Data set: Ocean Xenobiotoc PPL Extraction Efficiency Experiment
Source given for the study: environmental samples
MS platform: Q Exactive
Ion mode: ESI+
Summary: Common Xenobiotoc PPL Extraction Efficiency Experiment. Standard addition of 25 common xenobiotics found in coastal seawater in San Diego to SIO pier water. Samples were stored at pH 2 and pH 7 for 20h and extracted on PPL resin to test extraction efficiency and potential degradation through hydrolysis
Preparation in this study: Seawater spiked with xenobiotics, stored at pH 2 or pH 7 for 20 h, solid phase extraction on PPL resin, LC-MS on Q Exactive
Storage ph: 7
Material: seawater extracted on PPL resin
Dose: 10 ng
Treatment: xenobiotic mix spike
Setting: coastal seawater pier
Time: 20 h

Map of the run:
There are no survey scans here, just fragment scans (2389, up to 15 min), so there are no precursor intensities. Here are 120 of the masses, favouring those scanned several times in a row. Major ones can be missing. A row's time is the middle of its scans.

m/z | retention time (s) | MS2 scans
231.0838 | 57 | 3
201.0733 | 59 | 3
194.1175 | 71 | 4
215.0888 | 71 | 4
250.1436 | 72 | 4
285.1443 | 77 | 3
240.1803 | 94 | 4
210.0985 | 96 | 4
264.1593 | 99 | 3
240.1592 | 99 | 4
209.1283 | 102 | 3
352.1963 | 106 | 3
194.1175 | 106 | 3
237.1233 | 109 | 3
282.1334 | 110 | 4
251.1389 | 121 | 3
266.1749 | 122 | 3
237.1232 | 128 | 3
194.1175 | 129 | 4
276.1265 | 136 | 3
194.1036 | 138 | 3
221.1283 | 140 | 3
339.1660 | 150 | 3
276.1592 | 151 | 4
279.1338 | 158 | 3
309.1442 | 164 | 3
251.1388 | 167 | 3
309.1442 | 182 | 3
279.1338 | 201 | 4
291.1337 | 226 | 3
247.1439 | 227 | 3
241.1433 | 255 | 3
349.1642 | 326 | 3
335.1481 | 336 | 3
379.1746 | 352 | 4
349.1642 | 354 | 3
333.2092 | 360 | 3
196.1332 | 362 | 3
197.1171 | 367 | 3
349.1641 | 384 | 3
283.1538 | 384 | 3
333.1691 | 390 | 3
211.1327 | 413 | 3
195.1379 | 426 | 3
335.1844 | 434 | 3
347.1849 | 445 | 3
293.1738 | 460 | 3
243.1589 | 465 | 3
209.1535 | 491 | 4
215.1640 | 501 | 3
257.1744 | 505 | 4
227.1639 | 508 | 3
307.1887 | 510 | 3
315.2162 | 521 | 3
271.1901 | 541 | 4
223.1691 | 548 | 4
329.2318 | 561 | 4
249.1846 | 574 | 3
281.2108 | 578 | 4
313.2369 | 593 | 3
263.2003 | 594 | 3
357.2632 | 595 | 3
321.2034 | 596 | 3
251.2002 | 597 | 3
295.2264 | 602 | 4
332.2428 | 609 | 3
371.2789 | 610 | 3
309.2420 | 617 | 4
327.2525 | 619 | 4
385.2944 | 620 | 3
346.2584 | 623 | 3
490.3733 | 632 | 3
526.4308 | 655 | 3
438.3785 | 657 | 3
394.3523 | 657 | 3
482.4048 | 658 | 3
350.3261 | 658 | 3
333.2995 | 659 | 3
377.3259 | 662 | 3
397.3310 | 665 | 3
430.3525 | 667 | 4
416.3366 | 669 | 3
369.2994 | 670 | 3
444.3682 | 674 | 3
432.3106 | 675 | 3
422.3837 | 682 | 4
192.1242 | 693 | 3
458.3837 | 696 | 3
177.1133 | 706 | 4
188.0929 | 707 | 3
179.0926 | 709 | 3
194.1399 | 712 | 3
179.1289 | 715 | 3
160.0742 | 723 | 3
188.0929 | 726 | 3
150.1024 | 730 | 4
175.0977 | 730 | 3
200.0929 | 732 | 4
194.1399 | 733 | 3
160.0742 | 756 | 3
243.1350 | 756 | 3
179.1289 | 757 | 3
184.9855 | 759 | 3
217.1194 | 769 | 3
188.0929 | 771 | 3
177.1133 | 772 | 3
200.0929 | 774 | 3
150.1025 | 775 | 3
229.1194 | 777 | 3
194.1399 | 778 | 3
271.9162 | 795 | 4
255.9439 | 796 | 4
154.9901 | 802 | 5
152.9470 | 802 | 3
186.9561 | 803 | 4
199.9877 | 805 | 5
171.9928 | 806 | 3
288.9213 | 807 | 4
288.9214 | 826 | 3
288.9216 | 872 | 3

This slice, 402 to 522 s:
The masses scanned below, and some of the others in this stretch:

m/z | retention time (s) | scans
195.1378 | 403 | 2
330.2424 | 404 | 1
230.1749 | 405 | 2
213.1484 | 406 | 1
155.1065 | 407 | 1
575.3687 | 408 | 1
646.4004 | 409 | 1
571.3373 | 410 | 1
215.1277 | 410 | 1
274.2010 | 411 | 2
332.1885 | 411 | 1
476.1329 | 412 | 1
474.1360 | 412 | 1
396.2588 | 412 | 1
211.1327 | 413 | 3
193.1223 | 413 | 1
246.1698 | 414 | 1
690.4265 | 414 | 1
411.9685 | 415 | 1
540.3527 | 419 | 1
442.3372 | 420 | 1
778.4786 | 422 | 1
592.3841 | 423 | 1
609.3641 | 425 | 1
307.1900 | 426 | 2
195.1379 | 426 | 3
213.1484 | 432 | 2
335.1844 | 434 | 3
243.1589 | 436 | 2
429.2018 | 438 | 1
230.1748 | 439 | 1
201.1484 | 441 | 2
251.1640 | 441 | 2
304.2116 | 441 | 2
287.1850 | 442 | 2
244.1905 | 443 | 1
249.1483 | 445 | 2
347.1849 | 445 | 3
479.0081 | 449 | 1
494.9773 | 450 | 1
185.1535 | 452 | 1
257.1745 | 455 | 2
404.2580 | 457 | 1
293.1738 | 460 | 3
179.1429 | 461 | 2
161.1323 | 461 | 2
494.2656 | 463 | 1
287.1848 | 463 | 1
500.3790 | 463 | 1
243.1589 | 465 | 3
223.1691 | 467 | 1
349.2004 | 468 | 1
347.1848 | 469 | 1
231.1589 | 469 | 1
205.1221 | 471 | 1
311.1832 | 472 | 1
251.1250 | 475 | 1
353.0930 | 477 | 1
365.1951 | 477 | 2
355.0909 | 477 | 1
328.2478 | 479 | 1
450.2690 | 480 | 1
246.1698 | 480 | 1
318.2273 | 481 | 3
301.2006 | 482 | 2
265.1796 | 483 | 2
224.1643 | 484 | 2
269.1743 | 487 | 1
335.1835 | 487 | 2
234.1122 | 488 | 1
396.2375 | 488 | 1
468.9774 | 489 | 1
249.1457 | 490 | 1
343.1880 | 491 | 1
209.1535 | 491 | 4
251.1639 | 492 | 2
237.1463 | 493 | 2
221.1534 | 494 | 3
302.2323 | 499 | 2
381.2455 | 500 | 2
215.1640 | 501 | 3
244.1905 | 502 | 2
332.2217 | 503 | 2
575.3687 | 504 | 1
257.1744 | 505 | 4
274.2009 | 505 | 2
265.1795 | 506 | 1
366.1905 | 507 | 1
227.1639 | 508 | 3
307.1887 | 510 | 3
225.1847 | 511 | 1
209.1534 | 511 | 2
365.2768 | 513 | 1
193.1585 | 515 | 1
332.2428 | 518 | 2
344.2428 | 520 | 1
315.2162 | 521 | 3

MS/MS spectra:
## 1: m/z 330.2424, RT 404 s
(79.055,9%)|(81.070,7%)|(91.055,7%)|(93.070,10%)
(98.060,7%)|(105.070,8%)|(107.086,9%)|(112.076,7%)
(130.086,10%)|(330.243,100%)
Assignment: Ion formula C21H32NO2+; adduct and structure open.
Assigned peaks: 330.243 C21H32NO2+ (precursor) | 130.086 C6H12NO2+ | 112.076 C6H10NO+ | 107.086 C8H11+ | 105.070 C8H9+ | 98.060 C5H8NO+ | 93.070 C7H9+ | 91.055 C7H7+ | 81.070 C6H9+ | 79.055 C6H7+

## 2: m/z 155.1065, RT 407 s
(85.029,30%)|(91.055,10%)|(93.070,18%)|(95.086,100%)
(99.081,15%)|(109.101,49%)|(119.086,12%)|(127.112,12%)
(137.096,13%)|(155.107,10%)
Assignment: C9H15O2+; most likely C9H14O2 as [M+H]+. No structure assigned.
Assigned peaks: 155.107 C9H15O2+ (precursor) | 137.096 C9H13O+ (loss of H2O) | 127.112 C8H15O+ (loss of CO) | 119.086 C9H11+ (loss of 2 H2O) | 109.101 C8H13+ (loss of CH2O2) | 99.081 C6H11O+ (loss of C3H4O) | 95.086 C7H11+ (loss of C2H4O2) | 93.070 C7H9+ (loss of C2H6O2) | 91.055 C7H7+ | 85.029 C4H5O2+ (loss of C5H10)
Possible structures for C9H14O2 [M+H]+ (probability): 5-pent-1-enyloxolan-2-one, CCCC=CC1CCC(=O)O1 0.11 | 5-(3-methylbut-1-enyl)oxolan-2-one, CC(C)C=CC1CCC(=O)O1 0.04 | something else 0.85

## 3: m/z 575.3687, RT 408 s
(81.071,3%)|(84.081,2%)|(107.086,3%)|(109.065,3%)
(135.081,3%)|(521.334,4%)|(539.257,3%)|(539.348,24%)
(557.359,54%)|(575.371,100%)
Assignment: C32H51N2O7+; most likely C32H50N2O7 as [M+H]+. No structure assigned.
Assigned peaks: 575.371 C32H51N2O7+ (precursor) | 557.359 C32H49N2O6+ (loss of H2O) | 539.348 C32H47N2O5+ (loss of 2 H2O) | 135.081 C9H11O+ | 109.065 C7H9O+ | 107.086 C8H11+ | 84.081 C5H10N+ | 81.071 C6H9+

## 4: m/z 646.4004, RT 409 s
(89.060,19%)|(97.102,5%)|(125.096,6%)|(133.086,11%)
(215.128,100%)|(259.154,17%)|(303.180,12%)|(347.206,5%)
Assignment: C29H60NO14+; most likely C29H56O14 as [M+NH4]+. No structure assigned.
Assigned peaks: 303.180 C15H27O6+ | 259.154 C13H23O5+ | 215.128 C11H19O4+ | 125.096 C8H13O+ | 97.102 C7H13+ | 89.060 C4H9O2+
Possible structures for C29H56O14 [M+NH4]+ (probability): O=C(O)CCCCCCCC(=O)OCCOCCOCCOCCOCCOCCOCCOCCOCCOCCO (in silico) 0.16 | something else 0.84

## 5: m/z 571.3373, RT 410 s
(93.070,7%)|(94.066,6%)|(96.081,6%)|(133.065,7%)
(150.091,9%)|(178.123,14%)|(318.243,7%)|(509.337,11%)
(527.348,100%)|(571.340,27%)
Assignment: C32H47N2O7+; most likely C32H46N2O7 as [M+H]+. No structure assigned.
Assigned peaks: 571.340 C32H47N2O7+ (precursor) | 527.348 C31H47N2O5+ (loss of CO2) | 509.337 C31H45N2O4+ (loss of CH2O3) | 318.243 C20H32NO2+ | 178.123 C11H16NO+ | 150.091 C9H12NO+ | 133.065 C9H9O+ | 96.081 C6H10N+ | 94.066 C6H8N+ | 93.070 C7H9+

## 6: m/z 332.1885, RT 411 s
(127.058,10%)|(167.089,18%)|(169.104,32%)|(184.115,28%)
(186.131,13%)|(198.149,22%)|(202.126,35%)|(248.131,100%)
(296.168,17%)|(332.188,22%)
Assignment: C16H30NO4S+; most likely C16H29NO4S as [M+H]+. No structure assigned.
Assigned peaks: 332.188 C16H30NO4S+ (precursor) | 296.168 C16H26NO2S+ (loss of 2 H2O) | 248.131 C11H22NO3S+ (loss of C5H8O) | 202.126 C10H20NOS+ (loss of C6H10O3) | 198.149 C11H20NO2+ (loss of C5H10O2S) | 186.131 C10H20NS+ (loss of C6H10O4) | 184.115 C10H18NS+ (loss of C6H12O4) | 169.104 C10H17S+ (loss of C6H13NO4) | 167.089 C10H15S+ (loss of C6H15NO4) | 127.058 C7H11S+

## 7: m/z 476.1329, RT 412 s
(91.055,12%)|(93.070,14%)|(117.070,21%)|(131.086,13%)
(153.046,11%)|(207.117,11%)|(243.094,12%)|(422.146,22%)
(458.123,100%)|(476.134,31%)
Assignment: Mass differences fit H2O to 458.123. Low-mass fragments fit 131.086 C10H11+, 117.070 C9H9+, 93.070 C7H9+, 91.055 C7H7+.

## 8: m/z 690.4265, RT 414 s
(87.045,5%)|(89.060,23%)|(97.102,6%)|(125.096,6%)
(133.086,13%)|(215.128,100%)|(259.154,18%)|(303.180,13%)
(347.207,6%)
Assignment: C31H64NO15+; most likely C31H60O15 as [M+NH4]+. No structure assigned.
Assigned peaks: 347.207 C17H31O7+ | 303.180 C15H27O6+ | 259.154 C13H23O5+ | 215.128 C11H19O4+ | 125.096 C8H13O+ | 97.102 C7H13+ | 89.060 C4H9O2+ | 87.045 C4H7O2+
Possible structures for C31H60O15 [M+NH4]+ (probability): O=C(O)CCCCCCCC(=O)OCCOCCOCCOCCOCCOCCOCCOCCOCCOCCOCCO (in silico) 0.20 | something else 0.80

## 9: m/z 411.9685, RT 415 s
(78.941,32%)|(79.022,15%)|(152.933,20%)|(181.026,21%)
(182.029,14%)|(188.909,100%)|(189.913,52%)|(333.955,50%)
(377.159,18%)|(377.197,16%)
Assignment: No confident match or formula.

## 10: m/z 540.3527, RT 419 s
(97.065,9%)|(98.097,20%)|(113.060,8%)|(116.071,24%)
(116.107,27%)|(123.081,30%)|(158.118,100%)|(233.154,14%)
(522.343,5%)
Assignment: C29H50NO8+; most likely C29H49NO8 as [M+H]+. No structure assigned.
Assigned peaks: 522.343 C29H48NO7+ (loss of H2O) | 233.154 C15H21O2+ | 158.118 C8H16NO2+ | 123.081 C8H11O+ | 116.107 C6H14NO+ | 116.071 C5H10NO2+ | 113.060 C6H9O2+ | 98.097 C6H12N+ | 97.065 C6H9O+
Possible structures (probability): Erythralosamine, CCC1OC(=O)C(C)C(O)C(C)C(OC2OC(C)CC(N(C)C)C2O)C2(C)CC(C)C3(OC1(C)C=C3C)O2 as [M+H]+ 0.14 | CCC1OC(=O)C(C)C(=O)C(C)C(OC2OC(C)CC(N(C)C)C2O)C(C)CC(C)C(=O)C(C)=CC1(C)O as [M+H]+ 0.12 | CCC(O)C(C)(O)C1OC(=O)C(C)C(O)C(C)C(OC2OC(C)CC(N(C)C)C2O)C2(C)CC(C)=C(O2)C1C as [M+H-H2O]+ 0.07 | something else 0.67

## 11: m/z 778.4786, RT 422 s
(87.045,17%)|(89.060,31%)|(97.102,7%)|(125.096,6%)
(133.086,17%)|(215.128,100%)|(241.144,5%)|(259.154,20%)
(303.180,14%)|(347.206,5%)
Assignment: C35H72NO17+; most likely C35H68O17 as [M+NH4]+. No structure assigned.
Assigned peaks: 347.206 C17H31O7+ | 303.180 C15H27O6+ | 259.154 C13H23O5+ | 241.144 C13H21O4+ | 215.128 C11H19O4+ | 125.096 C8H13O+ | 97.102 C7H13+ | 89.060 C4H9O2+ | 87.045 C4H7O2+
Possible structures for C35H68O17 [M+NH4]+ (probability): O=C(O)CCCCCCCC(=O)OCCOCCOCCOCCOCCOCCOCCOCCOCCOCCOCCOCCOCCO (in silico) 0.22 | something else 0.78

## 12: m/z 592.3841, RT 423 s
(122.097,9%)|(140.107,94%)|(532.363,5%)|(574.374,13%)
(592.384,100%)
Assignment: Ion formula C33H54NO8+; adduct and structure open.
Assigned peaks: 592.384 C33H54NO8+ (precursor) | 574.374 C33H52NO7+ (loss of H2O) | 532.363 C31H50NO6+ (loss of C2H4O2) | 140.107 C8H14NO+ | 122.097 C8H12N+

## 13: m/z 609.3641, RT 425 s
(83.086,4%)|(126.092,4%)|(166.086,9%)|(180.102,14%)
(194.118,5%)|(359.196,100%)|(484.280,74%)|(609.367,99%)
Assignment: C34H49N4O6+; most likely C34H48N4O6 as [M+H]+. No structure assigned.
Assigned peaks: 609.367 C34H49N4O6+ (precursor) | 484.280 C27H38N3O5+ (loss of C7H11NO) | 359.196 C20H27N2O4+ | 194.118 C11H16NO2+ | 180.102 C10H14NO2+ | 166.086 C9H12NO2+ | 126.092 C7H12NO+ | 83.086 C6H11+
Possible structures for C34H48N4O6 [M+H]+ (probability): CCC1C(=O)NC(C(C)C2=NC(=Cc3[nH]c(CC4NC(=O)C(C)C4CC)c(C)c3CCC(=O)O)C(CCC(=O)O)=C2C)C1C 0.16 | CCC1=C(C)C(Cc2[nH]c(CC3N=C(CC4NC(=O)C(C)C4CC)C(C)=C3CCC(=O)O)c(CCC(=O)OC)c2C)NC1=O (in silico) 0.04 | something else 0.80

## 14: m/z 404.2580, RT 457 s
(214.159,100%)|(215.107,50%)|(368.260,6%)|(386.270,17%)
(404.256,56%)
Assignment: Formula candidates: C27H34NO2+, score 0.88. The first would be C27H33NO2 as [M+H]+. Under C27H34NO2+: peaks explained: 215.107 C14H15O2+, 214.159 C15H20N+.

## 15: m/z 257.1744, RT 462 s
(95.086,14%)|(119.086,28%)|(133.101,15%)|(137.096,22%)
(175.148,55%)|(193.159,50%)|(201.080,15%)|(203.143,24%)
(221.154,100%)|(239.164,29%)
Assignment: A weak lead: FA 14:2;O2, C14H24O4, [M+H]+.
Assigned peaks: 239.164 C14H23O3+ (loss of H2O) | 221.154 C14H21O2+ (loss of 2 H2O) | 203.143 C14H19O+ (loss of 3 H2O) | 193.159 C13H21O+ (loss of CH2O2 + H2O) | 175.148 C13H19+ | 137.096 C9H13O+ (loss of C5H12O3) | 119.086 C9H11+ | 95.086 C7H11+ (loss of C7H14O4)

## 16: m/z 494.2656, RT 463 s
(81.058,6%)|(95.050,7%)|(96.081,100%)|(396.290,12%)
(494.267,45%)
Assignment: Mass differences fit H3PO4 to 396.290. Formula candidates: C26H41NO6P+, score 0.78. The first would be C26H40NO6P as [M+H]+. Under C26H41NO6P+: assigned ions: 396.290 C26H38NO2+, 96.081 C6H10N+, 95.050 C6H7O+.

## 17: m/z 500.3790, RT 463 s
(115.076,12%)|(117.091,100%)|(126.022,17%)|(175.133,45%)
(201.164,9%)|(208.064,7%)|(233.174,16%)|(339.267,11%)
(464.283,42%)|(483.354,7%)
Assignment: [M+NH4]+ of C24H50O9; probably PPG (8), CC(O)COC(C)COC(C)COC(C)COC(C)COC(C)COC(C)COC(C)CO or a near isomer.
Assigned peaks: 483.354 C24H51O9+ (loss of NH3) | 233.174 C12H25O4+ | 201.164 C15H21+ | 175.133 C9H19O3+ | 117.091 C6H13O2+ | 115.076 C6H11O2+
Possible structures for C24H50O9 [M+NH4]+ (probability): PPG (8), CC(O)COC(C)COC(C)COC(C)COC(C)COC(C)COC(C)COC(C)CO 0.21 | something else 0.79

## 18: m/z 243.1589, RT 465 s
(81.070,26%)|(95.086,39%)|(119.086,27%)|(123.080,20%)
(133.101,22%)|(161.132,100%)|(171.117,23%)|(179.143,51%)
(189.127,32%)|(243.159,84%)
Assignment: C13H23O4+; most likely C13H22O4 as [M+H]+. No structure assigned.
Assigned peaks: 243.159 C13H23O4+ (precursor) | 189.127 C13H17O+ (loss of 3 H2O) | 179.143 C12H19O+ (loss of CH2O2 + H2O) | 171.117 C13H15+ | 161.132 C12H17+ | 123.080 C8H11O+ (loss of C5H12O3) | 119.086 C9H11+ | 95.086 C7H11+ (loss of C6H12O4) | 81.070 C6H9+ (loss of C7H14O4)

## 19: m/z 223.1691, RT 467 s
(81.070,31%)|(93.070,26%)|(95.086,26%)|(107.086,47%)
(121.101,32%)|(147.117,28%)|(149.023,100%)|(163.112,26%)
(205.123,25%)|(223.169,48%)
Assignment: Ion formula C14H23O2+; adduct and structure open.
Assigned peaks: 223.169 C14H23O2+ (precursor) | 163.112 C11H15O+ (loss of C3H8O) | 147.117 C11H15+ (loss of C3H8O2) | 107.086 C8H11+ (loss of C6H12O2) | 95.086 C7H11+ (loss of C7H12O2) | 93.070 C7H9+ (loss of C7H14O2) | 81.070 C6H9+ (loss of C8H14O2)

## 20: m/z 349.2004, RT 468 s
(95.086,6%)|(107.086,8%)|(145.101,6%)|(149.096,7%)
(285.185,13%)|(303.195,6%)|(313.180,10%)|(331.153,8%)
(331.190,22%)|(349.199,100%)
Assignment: Mass differences fit H2O to 331.190, 2 H2O to 313.180, CH2O2 to 303.195, CH2O2 + H2O to 285.185. Low-mass fragments fit 149.096 C10H13O+, 145.101 C11H13+, 107.086 C8H11+, 95.086 C7H11+.

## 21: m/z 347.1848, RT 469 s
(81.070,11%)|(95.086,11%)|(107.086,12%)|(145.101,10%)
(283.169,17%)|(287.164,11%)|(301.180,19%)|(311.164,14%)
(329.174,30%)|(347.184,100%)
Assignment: Mass differences fit H2O to 329.174, 2 H2O to 311.164, CH2O2 to 301.180, CH2O2 + H2O to 283.169. Low-mass fragments fit 145.101 C11H13+, 107.086 C8H11+, 95.086 C7H11+, 81.070 C6H9+.

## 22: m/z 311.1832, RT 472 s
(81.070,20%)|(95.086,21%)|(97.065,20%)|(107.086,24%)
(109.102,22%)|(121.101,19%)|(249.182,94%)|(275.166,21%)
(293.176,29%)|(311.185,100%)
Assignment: Ion formula probably C15H28NaO5+. Another ion of the same compound would help confirm this.
Assigned peaks: 311.185 C15H28NaO5+ (precursor) | 249.182 C14H26NaO2+ (loss of CH2O3) | 109.102 C8H13+ | 107.086 C8H11+ | 97.065 C6H9O+ | 95.086 C7H11+ | 81.070 C6H9+

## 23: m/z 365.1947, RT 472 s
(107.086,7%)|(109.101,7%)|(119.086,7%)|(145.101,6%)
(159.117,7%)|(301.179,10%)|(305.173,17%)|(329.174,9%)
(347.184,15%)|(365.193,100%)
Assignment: Mass differences fit H2O to 347.184, 2 H2O to 329.174, CH2O2 + H2O to 301.179. Low-mass fragments fit 159.117 C12H15+, 145.101 C11H13+, 119.086 C9H11+, 109.101 C8H13+, 107.086 C8H11+.

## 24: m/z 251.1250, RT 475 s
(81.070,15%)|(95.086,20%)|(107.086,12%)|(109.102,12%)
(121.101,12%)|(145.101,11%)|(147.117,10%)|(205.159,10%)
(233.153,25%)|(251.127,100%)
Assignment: C12H20NaO4+; most likely C12H20O4 as [M+Na]+. No structure assigned.
Assigned peaks: 251.127 C12H20NaO4+ (precursor) | 147.117 C11H15+ | 145.101 C11H13+ | 109.102 C8H13+ (loss of C4H7NaO4) | 107.086 C8H11+ (loss of C4H9NaO4) | 95.086 C7H11+ (loss of C5H9NaO4) | 81.070 C6H9+ (loss of C6H11NaO4)

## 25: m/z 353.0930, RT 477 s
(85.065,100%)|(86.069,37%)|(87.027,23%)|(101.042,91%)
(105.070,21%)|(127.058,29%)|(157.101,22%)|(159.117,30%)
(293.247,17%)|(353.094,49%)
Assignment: Low-mass fragments fit 157.101 C12H13+, 105.070 C8H9+, 85.065 C5H9O+.

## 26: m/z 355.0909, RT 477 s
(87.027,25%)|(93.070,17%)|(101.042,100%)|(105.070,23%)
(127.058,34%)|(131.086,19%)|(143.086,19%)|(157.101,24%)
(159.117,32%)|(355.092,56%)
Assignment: Low-mass fragments fit 157.101 C12H13+, 143.086 C11H11+, 131.086 C10H11+, 105.070 C8H9+, 93.070 C7H9+. Formula candidates: C19H16FN2O2S+, score 0.38; C16H17F2N2O3S+, score 0.13; C21H20ClOS+, score 0.10.

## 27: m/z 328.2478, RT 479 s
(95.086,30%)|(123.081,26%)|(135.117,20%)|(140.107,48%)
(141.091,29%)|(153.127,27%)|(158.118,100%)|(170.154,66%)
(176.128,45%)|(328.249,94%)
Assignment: Tentatively CC(C)CC1NC(=O)CCCCCCCC(C)OC(=O)CC1O or a related isomer (C18H33NO4, [M+H]+).
Assigned peaks: 328.249 C18H34NO4+ (precursor) | 176.128 C8H18NO3+ (loss of C10H16O) | 170.154 C10H20NO+ (loss of C8H14O3) | 158.118 C8H16NO2+ (loss of C10H18O2) | 153.127 C10H17O+ (loss of C8H17NO3) | 141.091 C8H13O2+ (loss of C10H21NO2) | 140.107 C8H14NO+ (loss of C10H20O3) | 135.117 C10H15+ (loss of C8H19NO4) | 123.081 C8H11O+ | 95.086 C7H11+

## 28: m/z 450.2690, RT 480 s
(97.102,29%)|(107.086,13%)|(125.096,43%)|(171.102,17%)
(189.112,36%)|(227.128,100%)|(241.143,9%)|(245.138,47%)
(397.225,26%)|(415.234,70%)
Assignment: Ion formula probably C21H40NO9+.
Assigned peaks: 415.234 C21H35O8+ (loss of H2O + NH3) | 245.138 C12H21O5+ | 227.128 C12H19O4+ | 189.112 C9H17O4+ | 171.102 C9H15O3+ | 125.096 C8H13O+ | 107.086 C8H11+ | 97.102 C7H13+

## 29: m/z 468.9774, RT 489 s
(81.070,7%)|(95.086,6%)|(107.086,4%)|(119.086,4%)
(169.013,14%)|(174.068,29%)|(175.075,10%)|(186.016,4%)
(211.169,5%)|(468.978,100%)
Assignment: Low-mass fragments fit 119.086 C9H11+, 107.086 C8H11+, 95.086 C7H11+, 81.070 C6H9+.

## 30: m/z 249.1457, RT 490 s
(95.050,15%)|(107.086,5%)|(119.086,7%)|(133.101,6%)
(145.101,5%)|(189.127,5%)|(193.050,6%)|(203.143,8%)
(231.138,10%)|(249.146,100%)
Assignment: C13H22NaO3+; most likely C13H22O3 as [M+Na]+. No structure assigned. Another ion of the same compound would help confirm this.
Assigned peaks: 249.146 C13H22NaO3+ (precursor) | 189.127 C13H17O+ | 145.101 C11H13+ | 119.086 C9H11+ | 107.086 C8H11+ (loss of C5H11NaO3) | 95.050 C6H7O+ (loss of C7H15NaO2)

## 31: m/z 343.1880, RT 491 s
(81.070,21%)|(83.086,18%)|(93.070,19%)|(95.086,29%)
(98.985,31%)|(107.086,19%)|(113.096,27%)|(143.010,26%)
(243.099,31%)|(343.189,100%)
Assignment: Ion formula probably C14H32O7P+.
Assigned peaks: 343.189 C14H32O7P+ (precursor) | 243.099 C8H20O6P+ (loss of C6H12O) | 143.010 C2H8O5P+ | 113.096 C7H13O+ | 107.086 C8H11+ | 98.985 H4O4P+ | 95.086 C7H11+ | 93.070 C7H9+ | 83.086 C6H11+ | 81.070 C6H9+

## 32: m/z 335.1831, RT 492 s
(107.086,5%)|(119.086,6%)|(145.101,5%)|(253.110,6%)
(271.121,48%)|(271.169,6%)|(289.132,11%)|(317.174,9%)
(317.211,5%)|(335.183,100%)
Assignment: Ion formula probably C17H28NaO5+. Another ion of the same compound would help confirm this.

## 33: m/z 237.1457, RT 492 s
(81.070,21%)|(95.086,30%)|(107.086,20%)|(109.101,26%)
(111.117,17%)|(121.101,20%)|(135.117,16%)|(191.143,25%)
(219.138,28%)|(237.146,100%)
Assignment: C12H22NaO3+; most likely C12H22O3 as [M+Na]+. No structure assigned. Another ion of the same compound would help confirm this.
Assigned peaks: 237.146 C12H22NaO3+ (precursor) | 135.117 C10H15+ | 111.117 C8H15+ (loss of C4H7NaO3) | 109.101 C8H13+ (loss of C4H9NaO3) | 107.086 C8H11+ | 95.086 C7H11+ (loss of C5H11NaO3) | 81.070 C6H9+ (loss of C6H13NaO3)

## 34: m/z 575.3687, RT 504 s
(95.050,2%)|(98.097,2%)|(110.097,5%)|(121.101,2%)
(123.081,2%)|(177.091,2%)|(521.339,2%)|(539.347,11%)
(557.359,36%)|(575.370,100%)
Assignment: C32H51N2O7+; most likely C32H50N2O7 as [M+H]+. No structure assigned.
Assigned peaks: 575.370 C32H51N2O7+ (precursor) | 557.359 C32H49N2O6+ (loss of H2O) | 521.339 C32H45N2O4+ (loss of 3 H2O) | 177.091 C11H13O2+ | 123.081 C8H11O+ | 110.097 C7H12N+ | 98.097 C6H12N+ | 95.050 C6H7O+

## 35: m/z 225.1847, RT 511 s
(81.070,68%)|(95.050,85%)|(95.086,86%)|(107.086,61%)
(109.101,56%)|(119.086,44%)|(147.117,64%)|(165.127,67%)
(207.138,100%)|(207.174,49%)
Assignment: Mass differences fit H2O to 207.174. Low-mass fragments fit 165.127 C11H17O+, 109.101 C8H13+, 107.086 C8H11+, 95.086 C7H11+, 95.050 C6H7O+, 81.070 C6H9+.

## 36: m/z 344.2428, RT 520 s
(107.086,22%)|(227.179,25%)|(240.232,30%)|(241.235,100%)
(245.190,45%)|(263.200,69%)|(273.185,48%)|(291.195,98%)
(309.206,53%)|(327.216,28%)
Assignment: Ion formula C18H34NO5+; adduct and structure open.
Assigned peaks: 327.216 C18H31O5+ (loss of NH3) | 291.195 C18H27O3+ (loss of 2 H2O + NH3) | 273.185 C18H25O2+ | 263.200 C17H27O2+ | 245.190 C17H25O+ | 240.232 C15H30NO+ (loss of C3H4O4) | 227.179 C17H23+ | 107.086 C8H11+

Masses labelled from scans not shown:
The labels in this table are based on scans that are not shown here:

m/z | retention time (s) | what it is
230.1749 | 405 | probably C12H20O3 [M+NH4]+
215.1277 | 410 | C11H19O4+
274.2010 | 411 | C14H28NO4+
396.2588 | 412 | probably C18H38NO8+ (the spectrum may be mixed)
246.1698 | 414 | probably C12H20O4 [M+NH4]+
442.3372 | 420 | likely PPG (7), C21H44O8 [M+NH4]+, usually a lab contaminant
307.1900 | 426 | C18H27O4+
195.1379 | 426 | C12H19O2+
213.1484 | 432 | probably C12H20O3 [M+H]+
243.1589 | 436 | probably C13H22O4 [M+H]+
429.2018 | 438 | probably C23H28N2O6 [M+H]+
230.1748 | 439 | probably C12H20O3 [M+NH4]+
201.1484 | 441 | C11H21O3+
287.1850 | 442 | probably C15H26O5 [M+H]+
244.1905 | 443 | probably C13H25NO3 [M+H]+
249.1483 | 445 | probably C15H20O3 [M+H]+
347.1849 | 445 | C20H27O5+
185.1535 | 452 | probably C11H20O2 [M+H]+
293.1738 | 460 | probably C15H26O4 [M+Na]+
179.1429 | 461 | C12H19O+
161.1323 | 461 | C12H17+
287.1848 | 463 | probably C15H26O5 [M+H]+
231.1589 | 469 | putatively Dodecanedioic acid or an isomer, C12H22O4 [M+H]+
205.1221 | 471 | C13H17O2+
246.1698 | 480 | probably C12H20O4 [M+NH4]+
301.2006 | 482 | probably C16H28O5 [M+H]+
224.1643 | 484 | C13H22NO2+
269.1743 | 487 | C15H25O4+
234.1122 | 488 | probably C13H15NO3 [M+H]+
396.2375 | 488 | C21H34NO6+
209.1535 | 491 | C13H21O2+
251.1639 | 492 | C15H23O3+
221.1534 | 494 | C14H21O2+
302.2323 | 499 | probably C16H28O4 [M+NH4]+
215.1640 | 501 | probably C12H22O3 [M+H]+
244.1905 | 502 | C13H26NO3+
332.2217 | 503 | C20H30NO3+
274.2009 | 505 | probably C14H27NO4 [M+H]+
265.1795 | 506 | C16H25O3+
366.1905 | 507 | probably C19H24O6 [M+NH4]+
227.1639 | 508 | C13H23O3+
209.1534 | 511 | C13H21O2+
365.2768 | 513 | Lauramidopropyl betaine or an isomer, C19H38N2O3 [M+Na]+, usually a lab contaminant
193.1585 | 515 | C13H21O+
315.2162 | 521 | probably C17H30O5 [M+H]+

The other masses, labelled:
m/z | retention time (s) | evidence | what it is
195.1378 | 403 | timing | probably [M+H-H2O]+ of the molecule that gives 230.1749 (C12H20O3)
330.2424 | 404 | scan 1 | C21H32NO2+
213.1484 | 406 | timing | probably [M+H]+ of the molecule that gives 230.1749 (C12H20O3)
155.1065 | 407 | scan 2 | probably C9H14O2 [M+H]+
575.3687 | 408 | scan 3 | probably C32H50N2O7 [M+H]+
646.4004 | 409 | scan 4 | probably C29H56O14 [M+NH4]+, in a PEG-type series, so probably a contaminant
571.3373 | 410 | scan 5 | probably C32H46N2O7 [M+H]+
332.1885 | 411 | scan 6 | probably C16H29NO4S [M+H]+
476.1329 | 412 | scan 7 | not assigned
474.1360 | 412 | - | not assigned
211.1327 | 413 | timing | probably [M+H-H2O]+ of the molecule that gives 246.1698 (C12H20O4)
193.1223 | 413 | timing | probably [M+H-2H2O]+ of the molecule that gives 246.1698 (C12H20O4)
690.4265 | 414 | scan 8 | probably C31H60O15 [M+NH4]+, in a PEG-type series, so probably a contaminant
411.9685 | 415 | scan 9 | not assigned
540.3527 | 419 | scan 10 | probably C29H49NO8 [M+H]+
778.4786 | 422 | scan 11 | probably C35H68O17 [M+NH4]+, in a PEG-type series, so probably a contaminant
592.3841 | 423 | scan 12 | C33H54NO8+
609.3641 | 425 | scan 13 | probably C34H48N4O6 [M+H]+
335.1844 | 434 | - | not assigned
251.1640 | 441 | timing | probably [M+H-2H2O]+ of the molecule that gives 287.1850 (C15H26O5)
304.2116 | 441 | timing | probably [M+NH4]+ of the molecule that gives 287.1850 (C15H26O5)
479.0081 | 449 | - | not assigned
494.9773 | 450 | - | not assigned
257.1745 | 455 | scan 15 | tentatively FA 14:2;O2, C14H24O4 [M+H]+
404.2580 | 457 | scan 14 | not assigned
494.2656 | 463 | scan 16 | not assigned
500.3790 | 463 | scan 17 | likely PPG (8) or an isomer, C24H50O9 [M+NH4]+, usually a lab contaminant
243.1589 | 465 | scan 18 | probably C13H22O4 [M+H]+
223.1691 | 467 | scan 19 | C14H23O2+
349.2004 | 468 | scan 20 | not assigned
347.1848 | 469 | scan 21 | not assigned
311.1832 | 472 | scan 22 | tentatively C15H28NaO5+
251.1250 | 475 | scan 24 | probably C12H20O4 [M+Na]+
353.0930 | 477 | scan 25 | not assigned
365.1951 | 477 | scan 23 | not assigned
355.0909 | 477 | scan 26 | not assigned
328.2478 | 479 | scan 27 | tentatively CC(C)CC1NC(=O)CCCCCCCC(C)OC(=O)CC1O or an isomer, C18H33NO4 [M+H]+
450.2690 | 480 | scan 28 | tentatively C21H40NO9+
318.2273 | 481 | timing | probably [M+NH4]+ of the molecule that gives 301.2006 (C16H28O5)
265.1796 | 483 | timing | probably [M+H-2H2O]+ of the molecule that gives 301.2006 (C16H28O5)
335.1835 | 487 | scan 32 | tentatively C17H28NaO5+
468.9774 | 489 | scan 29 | not assigned
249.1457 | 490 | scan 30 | probably C13H22O3 [M+Na]+
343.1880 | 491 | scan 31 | tentatively C14H32O7P+
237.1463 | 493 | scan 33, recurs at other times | probably C12H22O3 [M+Na]+ (perhaps background, or a peak's tail)
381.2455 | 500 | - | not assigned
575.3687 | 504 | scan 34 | probably C32H50N2O7 [M+H]+
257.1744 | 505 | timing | probably [M+H-NH3]+ of the molecule that gives 274.2009 (C14H27NO4)
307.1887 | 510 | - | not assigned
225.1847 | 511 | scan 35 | not assigned
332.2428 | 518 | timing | probably [M+NH4]+ of the molecule that gives 315.2162 (C17H30O5)
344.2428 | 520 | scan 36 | C18H34NO5+

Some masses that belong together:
- At 405 s, 3 masses probably come from one molecule, C12H20O3: 230.1749 [M+NH4]+, 213.1484 [M+H]+ and 195.1378 [M+H-H2O]+.
- At 414 s, 3 masses probably come from one molecule, C12H20O4: 246.1698 [M+NH4]+, 211.1327 [M+H-H2O]+ and 193.1223 [M+H-2H2O]+.
- At 442 s, 3 masses probably come from one molecule, C15H26O5: 287.1850 [M+H]+, 304.2116 [M+NH4]+ and 251.1640 [M+H-2H2O]+.
- At 482 s, 3 masses probably come from one molecule, C16H28O5: 301.2006 [M+H]+, 318.2273 [M+NH4]+ and 265.1796 [M+H-2H2O]+.
- At 505 s, 2 masses probably come from one molecule, C14H27NO4: 274.2009 [M+H]+ and 257.1744 [M+H-NH3]+.
- At 521 s, 2 masses probably come from one molecule, C17H30O5: 315.2162 [M+H]+ and 332.2428 [M+NH4]+.